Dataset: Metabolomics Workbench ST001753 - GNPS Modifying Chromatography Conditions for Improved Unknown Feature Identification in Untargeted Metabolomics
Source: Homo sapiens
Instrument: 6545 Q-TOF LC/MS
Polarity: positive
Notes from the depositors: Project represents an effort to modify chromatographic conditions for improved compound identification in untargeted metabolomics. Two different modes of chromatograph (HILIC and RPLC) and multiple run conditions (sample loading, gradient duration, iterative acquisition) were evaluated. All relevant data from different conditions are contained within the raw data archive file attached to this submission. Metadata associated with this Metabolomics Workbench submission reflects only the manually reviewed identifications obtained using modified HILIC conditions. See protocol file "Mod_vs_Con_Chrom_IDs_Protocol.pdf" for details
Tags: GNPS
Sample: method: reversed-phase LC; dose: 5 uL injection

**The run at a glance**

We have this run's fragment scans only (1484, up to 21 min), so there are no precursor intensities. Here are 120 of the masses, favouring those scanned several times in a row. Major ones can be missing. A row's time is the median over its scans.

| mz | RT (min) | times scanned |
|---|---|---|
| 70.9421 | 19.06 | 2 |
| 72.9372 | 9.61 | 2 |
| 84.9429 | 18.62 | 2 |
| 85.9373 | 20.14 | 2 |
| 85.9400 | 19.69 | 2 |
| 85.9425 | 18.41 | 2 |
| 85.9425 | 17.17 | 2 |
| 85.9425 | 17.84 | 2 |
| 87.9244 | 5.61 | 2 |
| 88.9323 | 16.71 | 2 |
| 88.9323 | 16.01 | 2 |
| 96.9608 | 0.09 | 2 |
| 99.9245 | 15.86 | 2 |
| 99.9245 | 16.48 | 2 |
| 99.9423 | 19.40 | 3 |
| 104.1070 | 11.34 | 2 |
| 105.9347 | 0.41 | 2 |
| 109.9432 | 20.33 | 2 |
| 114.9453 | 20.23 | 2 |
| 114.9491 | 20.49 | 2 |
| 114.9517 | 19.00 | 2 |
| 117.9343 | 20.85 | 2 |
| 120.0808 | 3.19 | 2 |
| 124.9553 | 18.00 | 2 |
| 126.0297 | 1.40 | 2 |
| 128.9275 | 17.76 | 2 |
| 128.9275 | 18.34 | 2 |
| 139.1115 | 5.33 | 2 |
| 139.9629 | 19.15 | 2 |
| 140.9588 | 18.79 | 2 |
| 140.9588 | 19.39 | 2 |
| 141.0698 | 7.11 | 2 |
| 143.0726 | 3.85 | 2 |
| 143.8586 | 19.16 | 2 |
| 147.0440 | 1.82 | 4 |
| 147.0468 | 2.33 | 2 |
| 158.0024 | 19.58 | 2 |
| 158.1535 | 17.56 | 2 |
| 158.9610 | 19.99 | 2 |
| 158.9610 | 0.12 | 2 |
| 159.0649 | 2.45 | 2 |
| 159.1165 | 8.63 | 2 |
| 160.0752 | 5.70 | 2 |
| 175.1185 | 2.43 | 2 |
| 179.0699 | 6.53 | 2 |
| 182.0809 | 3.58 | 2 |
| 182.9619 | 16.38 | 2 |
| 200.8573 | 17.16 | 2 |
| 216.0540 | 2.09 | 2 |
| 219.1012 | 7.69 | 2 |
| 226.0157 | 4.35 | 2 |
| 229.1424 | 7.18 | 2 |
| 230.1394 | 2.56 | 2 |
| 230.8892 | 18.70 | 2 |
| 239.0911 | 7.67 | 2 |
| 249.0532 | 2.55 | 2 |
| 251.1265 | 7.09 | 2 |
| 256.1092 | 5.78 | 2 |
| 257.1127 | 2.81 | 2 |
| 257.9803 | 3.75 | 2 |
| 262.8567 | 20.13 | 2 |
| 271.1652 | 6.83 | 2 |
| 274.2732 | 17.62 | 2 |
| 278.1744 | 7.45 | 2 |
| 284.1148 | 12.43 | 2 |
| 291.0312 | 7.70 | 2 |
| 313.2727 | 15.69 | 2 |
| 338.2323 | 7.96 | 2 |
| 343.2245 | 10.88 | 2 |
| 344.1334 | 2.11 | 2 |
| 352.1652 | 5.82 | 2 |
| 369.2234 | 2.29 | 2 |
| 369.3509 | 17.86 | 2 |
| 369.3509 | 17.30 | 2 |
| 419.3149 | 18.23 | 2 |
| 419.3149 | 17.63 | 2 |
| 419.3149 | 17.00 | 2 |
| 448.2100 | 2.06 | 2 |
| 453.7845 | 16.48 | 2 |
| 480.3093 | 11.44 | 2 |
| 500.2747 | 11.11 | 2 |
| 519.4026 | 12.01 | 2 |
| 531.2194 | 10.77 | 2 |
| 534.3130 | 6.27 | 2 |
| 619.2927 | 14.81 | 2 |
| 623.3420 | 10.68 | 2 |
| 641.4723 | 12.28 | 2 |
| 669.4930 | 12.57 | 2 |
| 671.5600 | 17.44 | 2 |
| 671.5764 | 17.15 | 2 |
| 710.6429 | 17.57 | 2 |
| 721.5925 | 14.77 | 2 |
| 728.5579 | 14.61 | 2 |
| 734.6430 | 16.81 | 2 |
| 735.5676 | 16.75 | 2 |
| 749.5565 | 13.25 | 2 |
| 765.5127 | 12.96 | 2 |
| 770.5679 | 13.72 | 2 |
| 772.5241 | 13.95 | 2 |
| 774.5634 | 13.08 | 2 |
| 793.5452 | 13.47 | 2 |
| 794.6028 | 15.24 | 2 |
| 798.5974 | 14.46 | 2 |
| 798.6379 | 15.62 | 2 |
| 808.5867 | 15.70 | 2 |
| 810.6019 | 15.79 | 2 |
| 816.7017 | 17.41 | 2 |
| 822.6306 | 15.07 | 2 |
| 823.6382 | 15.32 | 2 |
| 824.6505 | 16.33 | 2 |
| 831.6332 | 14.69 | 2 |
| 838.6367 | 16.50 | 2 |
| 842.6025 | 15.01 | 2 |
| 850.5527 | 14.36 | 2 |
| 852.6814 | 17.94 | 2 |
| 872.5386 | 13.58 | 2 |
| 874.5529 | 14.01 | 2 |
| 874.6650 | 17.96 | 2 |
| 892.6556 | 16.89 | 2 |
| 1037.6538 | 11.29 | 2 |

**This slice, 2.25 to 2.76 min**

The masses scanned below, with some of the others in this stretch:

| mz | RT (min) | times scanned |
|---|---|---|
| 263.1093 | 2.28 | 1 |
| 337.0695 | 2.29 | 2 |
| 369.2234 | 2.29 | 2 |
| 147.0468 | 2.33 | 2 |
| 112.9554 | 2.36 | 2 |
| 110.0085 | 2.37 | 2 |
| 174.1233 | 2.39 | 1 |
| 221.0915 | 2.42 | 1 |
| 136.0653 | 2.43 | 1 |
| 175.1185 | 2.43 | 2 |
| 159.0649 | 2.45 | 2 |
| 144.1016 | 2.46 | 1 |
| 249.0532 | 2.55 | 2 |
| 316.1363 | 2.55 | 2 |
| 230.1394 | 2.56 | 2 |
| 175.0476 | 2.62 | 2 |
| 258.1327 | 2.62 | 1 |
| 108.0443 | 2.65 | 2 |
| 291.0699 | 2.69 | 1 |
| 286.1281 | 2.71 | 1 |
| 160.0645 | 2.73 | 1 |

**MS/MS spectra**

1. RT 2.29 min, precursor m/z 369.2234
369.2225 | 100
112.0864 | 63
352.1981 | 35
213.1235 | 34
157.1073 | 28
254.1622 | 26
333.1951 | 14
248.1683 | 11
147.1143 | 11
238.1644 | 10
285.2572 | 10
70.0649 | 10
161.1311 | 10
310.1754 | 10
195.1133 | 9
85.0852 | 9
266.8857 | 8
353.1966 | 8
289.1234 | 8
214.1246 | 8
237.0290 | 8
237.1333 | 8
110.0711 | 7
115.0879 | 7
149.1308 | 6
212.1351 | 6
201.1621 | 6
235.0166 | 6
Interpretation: Tentative composition C16H29N6O4+. (p = 0.65).
Ranked candidates for C16H28N6O4 [M+H]+:
H-arg-pro-pro-oh sulfate salt, NC(N)=NCCCC(N)C(=O)N1CCCC1C(=O)N1CCCC1C(=O)O 0.31
Pro-Arg-Pro, N=C(N)NCCCC(NC(=O)C1CCCN1)C(=O)N1CCCC1C(=O)O 0.06
CC=C(NC(=O)C(CCCNC(=N)N)NC(=O)C1CCCN1)C(=O)OC (in silico) 0.05
not listed 0.58
Fragment ions:
m/z 369.2225 C16H29N6O4+ (precursor)
m/z 352.1981 C16H26N5O4+ (NH3 lost)
m/z 310.1754 C15H24N3O4+ (CH5N3 lost)
m/z 254.1622 C13H22N2O3+•
m/z 237.1333 C11H17N4O2+
m/z 213.1235 C10H17N2O3+
m/z 212.1351 C5H18N5O4+
m/z 195.1133 C10H15N2O2+
m/z 161.1311 C12H17+
m/z 157.1073 C6H13N4O+
m/z 112.0864 C5H10N3+
m/z 110.0711 C5H8N3+
m/z 70.0649 C4H8N+

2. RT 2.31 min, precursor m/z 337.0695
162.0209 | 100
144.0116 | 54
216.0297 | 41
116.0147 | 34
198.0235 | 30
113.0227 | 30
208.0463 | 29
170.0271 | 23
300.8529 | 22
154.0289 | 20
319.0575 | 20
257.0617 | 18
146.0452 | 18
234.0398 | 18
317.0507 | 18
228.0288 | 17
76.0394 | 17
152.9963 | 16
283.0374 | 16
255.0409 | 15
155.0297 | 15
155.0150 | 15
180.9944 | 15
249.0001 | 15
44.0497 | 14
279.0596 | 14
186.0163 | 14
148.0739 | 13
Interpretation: Losses from the precursor: H2O to 319.0575, 3 H2O to 283.0374. Low-mass fragments fit 113.0227 C5H5O3+, 76.0394 C2H6NO2+, 44.0497 C2H6N+. Tentative formulas, best first: C11H17N2O8S+, score 0.26.

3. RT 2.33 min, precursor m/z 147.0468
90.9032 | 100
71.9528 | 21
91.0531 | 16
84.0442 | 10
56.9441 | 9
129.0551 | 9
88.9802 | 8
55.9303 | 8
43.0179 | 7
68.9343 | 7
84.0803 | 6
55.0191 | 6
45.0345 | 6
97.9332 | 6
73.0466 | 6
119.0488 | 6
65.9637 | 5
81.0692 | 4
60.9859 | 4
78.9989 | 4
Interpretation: Low-mass fragments fit 84.0442 C4H6NO+, 43.0179 C2H3O+.

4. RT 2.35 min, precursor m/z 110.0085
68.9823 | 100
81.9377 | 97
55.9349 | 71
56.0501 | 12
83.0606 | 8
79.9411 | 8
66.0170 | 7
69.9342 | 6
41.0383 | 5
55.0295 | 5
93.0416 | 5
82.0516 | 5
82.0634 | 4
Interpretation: Reads as inorganic or metal-containing ion. (p = 0.80)

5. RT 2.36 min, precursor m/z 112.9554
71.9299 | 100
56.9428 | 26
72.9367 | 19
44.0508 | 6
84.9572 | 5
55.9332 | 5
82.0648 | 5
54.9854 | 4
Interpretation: Reads as inorganic or metal-containing ion. (p = 0.80)

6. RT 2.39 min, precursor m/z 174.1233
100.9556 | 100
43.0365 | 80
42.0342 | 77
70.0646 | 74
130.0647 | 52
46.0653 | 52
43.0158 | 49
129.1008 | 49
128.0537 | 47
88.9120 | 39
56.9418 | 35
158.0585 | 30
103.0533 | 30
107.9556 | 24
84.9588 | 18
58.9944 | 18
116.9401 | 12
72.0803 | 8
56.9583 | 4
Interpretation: Losses from the precursor: CH3NO to 129.1008. Low-mass fragments fit 72.0803 C4H10N+, 70.0646 C4H8N+, 46.0653 C2H8N+, 42.0342 C2H4N+.

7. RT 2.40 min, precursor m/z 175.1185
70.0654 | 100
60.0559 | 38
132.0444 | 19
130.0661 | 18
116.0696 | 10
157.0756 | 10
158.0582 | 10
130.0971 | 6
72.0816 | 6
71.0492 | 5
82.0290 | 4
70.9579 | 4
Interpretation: [M+H]+ of C6H14N4O2; best candidate, uncertain: Arginine, NC(N)=NCCCC(N)C(=O)O. This spectrum alone may not be enough to confirm it. (p = 0.56).
Ranked candidates for C6H14N4O2 [M+H]+:
Arginine, NC(N)=NCCCC(N)C(=O)O 0.56
not listed 0.44
Fragment ions:
m/z 130.0971 C5H12N3O+ (CH3NO lost)
m/z 116.0696 C5H10NO2+ (CH5N3 lost)
m/z 82.0290 C4H4NO+
m/z 72.0816 C4H10N+
m/z 71.0492 C4H7O+
m/z 70.0654 C4H8N+

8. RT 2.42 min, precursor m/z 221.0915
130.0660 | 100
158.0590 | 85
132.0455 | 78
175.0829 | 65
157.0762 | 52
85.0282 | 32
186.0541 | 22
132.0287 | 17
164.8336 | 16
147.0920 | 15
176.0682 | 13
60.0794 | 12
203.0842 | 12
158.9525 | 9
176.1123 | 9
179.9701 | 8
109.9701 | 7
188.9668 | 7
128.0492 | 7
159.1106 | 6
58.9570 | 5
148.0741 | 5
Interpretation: Tentative composition C11H13N2O3+. This spectrum alone may not be enough to confirm it.

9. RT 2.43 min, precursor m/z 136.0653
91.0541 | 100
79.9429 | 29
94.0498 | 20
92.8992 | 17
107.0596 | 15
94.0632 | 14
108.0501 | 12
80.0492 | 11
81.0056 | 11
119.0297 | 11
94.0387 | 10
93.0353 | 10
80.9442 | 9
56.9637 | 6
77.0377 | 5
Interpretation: Not annotated.

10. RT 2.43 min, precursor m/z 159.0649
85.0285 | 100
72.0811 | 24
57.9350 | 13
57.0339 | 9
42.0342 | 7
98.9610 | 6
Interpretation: Tentative composition C7H11O4+. This scan alone may not settle the call. (p = 0.89).
Fragment ions:
m/z 85.0285 C4H5O2+ (C3H6O2 lost)
m/z 57.0339 C3H5O+

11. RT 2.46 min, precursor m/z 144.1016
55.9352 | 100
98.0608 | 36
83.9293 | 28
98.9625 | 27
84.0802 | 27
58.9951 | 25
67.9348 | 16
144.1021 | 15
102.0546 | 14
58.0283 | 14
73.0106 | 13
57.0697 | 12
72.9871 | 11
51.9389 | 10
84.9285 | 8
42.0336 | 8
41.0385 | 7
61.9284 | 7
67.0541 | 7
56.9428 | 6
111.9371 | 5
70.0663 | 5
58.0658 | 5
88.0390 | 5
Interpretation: Tentative composition C7H14NO2+. Much of the strong signal is not assigned to this ion.

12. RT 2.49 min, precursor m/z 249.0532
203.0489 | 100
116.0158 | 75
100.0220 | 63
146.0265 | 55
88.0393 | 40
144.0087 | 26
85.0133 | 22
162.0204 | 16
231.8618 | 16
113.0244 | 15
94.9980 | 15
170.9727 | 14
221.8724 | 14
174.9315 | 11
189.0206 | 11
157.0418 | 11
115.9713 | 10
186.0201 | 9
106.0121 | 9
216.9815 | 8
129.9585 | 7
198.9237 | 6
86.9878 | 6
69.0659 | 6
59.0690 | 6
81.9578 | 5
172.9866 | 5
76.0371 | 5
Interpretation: C8H13N2O5S+; most likely C8H12N2O5S as [M+H]+. No structure assigned. (p = 0.94). Class: Carboxylic acids and derivatives.
Ranked candidates for C8H12N2O5S [M+H]+:
CC1(C(=O)O)NC(C(=O)NCC(=O)O)CS1 (in silico) 0.17
O=C(O)CNC(=O)C1CSCC(C(=O)O)N1 (in silico) 0.03
not listed 0.80
Fragment ions:
m/z 203.0489 C7H11N2O3S+ (CH2O2 lost)
m/z 189.0206 C7H9O4S+ (CH4N2O lost)
m/z 157.0418 C6H9N2OS+ (C2H4O4 lost)
m/z 146.0265 C5H8NO2S+
m/z 129.9585 C3NO3S+
m/z 116.0158 C4H6NOS+
m/z 100.0220 C4H6NS+
m/z 88.0393 C3H6NO2+

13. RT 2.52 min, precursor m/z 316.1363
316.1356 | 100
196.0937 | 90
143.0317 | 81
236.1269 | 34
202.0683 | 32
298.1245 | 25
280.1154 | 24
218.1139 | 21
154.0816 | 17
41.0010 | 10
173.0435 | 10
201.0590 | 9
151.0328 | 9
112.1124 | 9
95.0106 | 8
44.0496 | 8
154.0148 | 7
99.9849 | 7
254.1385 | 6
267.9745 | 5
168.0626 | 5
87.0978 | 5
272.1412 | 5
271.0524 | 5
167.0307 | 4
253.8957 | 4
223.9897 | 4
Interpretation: C12H23NNaO7+; most likely C12H23NO7 as [M+Na]+. No structure assigned. (p = 0.96). Class: Carboxylic acids and derivatives.
Ranked candidates for C12H23NO7 [M+Na]+:
CC(C)CC(NC(C=O)C(O)C(O)C(O)CO)C(=O)O 0.09
CCC(C)C(NC(C=O)C(O)C(O)C(O)CO)C(=O)O (in silico) 0.08
not listed 0.83
Fragment ions:
m/z 316.1356 C12H23NNaO7+ (precursor)
m/z 298.1245 C12H21NNaO6+ (H2O lost)
m/z 202.0683 C6H13NNaO5+
m/z 196.0937 C8H15NNaO3+
m/z 173.0435 C7H9O5+
m/z 168.0626 C6H11NNaO3+
m/z 167.0307 C6H8NaO4+
m/z 143.0317 C4H8NaO4+
m/z 112.1124 C7H14N+
m/z 95.0106 C3H4NaO2+
m/z 44.0496 C2H6N+

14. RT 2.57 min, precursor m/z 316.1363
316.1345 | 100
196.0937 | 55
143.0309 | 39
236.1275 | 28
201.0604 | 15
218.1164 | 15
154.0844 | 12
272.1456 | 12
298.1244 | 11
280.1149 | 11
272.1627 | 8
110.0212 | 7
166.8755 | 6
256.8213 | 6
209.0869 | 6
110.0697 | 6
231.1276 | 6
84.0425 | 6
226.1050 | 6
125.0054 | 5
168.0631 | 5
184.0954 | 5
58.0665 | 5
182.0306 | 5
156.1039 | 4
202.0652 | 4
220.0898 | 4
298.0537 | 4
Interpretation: C12H23NNaO7+; most likely C12H23NO7 as [M+Na]+. No structure assigned. (p = 0.95). Class: Carboxylic acids and derivatives.
Ranked candidates for C12H23NO7 [M+Na]+:
CC(C)CC(NC(C=O)C(O)C(O)C(O)CO)C(=O)O 0.09
CCC(C)C(NC(C=O)C(O)C(O)C(O)CO)C(=O)O (in silico) 0.08
not listed 0.83
Fragment ions:
m/z 316.1345 C12H23NNaO7+ (precursor)
m/z 298.1244 C12H21NNaO6+ (H2O lost)
m/z 272.1456 C11H23NNaO5+ (CO2 lost)
m/z 226.1050 C9H17NNaO4+ (C3H6O3 lost)
m/z 196.0937 C8H15NNaO3+
m/z 184.0954 C9H14NO3+
m/z 168.0631 C6H11NNaO3+
m/z 154.0844 C6H13NNaO2+
m/z 143.0309 C4H8NaO4+
m/z 110.0212 C3H5NNaO2+
m/z 84.0425 C2H7NNaO+

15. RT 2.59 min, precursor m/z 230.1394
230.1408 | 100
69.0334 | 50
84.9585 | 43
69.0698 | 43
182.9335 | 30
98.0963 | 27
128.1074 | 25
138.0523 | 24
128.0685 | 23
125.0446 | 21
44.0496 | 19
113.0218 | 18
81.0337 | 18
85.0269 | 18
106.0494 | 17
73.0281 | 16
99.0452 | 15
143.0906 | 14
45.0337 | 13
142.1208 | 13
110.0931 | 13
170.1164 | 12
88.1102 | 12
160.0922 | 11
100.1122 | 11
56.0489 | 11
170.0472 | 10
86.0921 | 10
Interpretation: Losses from the precursor: C5H8O4 to 98.0963. Low-mass fragments fit 128.1074 C7H14NO+, 106.0494 C3H8NO3+, 100.1122 C6H14N+, 98.0963 C6H12N+, 81.0337 C5H5O+, 73.0281 C3H5O2+, 69.0698 C5H9+, 69.0334 C4H5O+, 56.0489 C3H6N+, 45.0337 C2H5O+, 44.0496 C2H6N+.

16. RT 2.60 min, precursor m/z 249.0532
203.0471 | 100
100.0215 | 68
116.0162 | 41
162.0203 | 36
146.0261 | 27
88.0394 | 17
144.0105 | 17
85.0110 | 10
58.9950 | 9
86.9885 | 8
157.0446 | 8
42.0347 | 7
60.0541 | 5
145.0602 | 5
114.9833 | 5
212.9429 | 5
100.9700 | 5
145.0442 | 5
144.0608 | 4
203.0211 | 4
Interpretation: C8H13N2O5S+; most likely C8H12N2O5S as [M+H]+. No structure assigned. (p = 0.97). Class: Carboxylic acids and derivatives.
Ranked candidates for C8H12N2O5S [M+H]+:
CC1(C(=O)O)NC(C(=O)NCC(=O)O)CS1 (in silico) 0.17
O=C(O)CNC(=O)C1CSCC(C(=O)O)N1 (in silico) 0.03
not listed 0.80
Fragment ions:
m/z 203.0471 C7H11N2O3S+ (CH2O2 lost)
m/z 146.0261 C5H8NO2S+
m/z 145.0602 C5H9N2O3+
m/z 144.0105 C5H6NO2S+
m/z 116.0162 C4H6NOS+
m/z 100.0215 C4H6NS+
m/z 88.0394 C3H6NO2+
m/z 85.0110 C4H5S+
m/z 58.9950 C2H3S+
m/z 42.0347 C2H4N+

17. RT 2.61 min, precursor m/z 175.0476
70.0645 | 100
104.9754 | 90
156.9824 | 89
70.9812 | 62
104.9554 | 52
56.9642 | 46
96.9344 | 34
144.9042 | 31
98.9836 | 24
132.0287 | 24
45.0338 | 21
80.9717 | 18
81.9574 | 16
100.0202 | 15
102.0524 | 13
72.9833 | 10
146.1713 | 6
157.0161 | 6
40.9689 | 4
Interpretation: Composition C7H8N2NaO2+; not identified further. This ion alone may not settle the call. Much of the strong signal is not assigned to this ion.

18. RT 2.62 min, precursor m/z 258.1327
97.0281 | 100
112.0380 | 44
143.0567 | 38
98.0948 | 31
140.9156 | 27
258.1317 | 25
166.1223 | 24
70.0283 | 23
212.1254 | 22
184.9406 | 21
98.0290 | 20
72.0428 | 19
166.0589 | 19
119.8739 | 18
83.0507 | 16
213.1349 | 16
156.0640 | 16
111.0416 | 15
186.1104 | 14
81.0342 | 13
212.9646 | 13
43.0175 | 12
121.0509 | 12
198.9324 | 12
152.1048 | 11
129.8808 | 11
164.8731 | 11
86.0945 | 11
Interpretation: Tentative composition C12H20NO5+.

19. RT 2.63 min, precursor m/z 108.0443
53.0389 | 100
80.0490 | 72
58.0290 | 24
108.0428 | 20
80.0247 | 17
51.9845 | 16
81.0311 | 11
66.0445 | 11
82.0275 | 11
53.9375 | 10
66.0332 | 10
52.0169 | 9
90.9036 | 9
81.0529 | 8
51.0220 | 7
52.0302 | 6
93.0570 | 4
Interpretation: C6H6NO+; most likely C6H5NO as [M+H]+. No structure assigned. (p = 0.94).
Ranked candidates for C6H5NO [M+H]+:
Pyridine-3-carbaldehyde, O=Cc1cccnc1 0.36
Pyridine-4-carbaldehyde, O=Cc1ccncc1 0.09
not listed 0.55
Fragment ions:
m/z 80.0490 C5H6N+ (CO lost)
m/z 80.0247 C5H4O+•
m/z 66.0332 C4H4N+ (C2H2O lost)
m/z 58.0290 C2H4NO+ (C4H2 lost)
m/z 53.0389 C4H5+ (C2HNO lost)
m/z 51.0220 C4H3+ (C2H3NO lost)

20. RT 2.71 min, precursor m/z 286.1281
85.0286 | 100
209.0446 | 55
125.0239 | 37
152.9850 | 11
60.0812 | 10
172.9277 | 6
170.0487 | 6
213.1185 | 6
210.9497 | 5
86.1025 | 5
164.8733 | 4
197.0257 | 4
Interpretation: Low-mass fragments fit 85.0286 C4H5O2+, 60.0812 C3H10N+.

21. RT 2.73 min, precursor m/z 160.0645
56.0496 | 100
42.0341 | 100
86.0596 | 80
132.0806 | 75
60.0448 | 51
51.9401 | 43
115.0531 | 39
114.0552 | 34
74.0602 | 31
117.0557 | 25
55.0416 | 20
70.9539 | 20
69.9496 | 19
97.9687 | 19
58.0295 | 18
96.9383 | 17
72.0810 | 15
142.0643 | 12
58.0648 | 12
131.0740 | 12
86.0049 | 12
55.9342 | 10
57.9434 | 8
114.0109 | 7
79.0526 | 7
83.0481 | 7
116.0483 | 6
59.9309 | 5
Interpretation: Low-mass fragments fit 86.0596 C4H8NO+, 72.0810 C4H10N+, 58.0648 C3H8N+, 56.0496 C3H6N+, 42.0341 C2H4N+.

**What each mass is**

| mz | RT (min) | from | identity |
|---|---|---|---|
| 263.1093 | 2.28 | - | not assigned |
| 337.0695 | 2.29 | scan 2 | not assigned |
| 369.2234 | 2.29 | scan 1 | tentatively C16H29N6O4+ |
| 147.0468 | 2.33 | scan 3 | not assigned |
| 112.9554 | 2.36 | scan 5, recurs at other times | probably an inorganic or metal-containing ion (perhaps background, or a peak's tail) |
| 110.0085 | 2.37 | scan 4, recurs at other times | probably an inorganic or metal-containing ion (perhaps background, or a peak's tail) |
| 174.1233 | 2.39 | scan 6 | not assigned |
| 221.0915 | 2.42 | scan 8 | tentatively C11H13N2O3+ |
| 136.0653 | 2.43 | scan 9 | not assigned |
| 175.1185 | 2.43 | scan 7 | tentatively Arginine, C6H14N4O2 [M+H]+ |
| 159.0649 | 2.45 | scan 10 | tentatively C7H11O4+ |
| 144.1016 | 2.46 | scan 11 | tentatively C7H14NO2+ (the spectrum may be mixed) |
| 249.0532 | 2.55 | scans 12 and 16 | probably C8H12N2O5S [M+H]+ |
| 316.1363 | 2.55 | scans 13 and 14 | probably C12H23NO7 [M+Na]+ |
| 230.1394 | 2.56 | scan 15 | not assigned |
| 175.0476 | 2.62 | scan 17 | probably C7H8N2NaO2+ (the spectrum may be mixed) |
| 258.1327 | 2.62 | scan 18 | tentatively C12H20NO5+ |
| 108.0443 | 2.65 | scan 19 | probably C6H5NO [M+H]+ |
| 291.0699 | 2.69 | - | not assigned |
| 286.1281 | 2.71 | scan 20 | not assigned |
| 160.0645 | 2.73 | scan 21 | not assigned |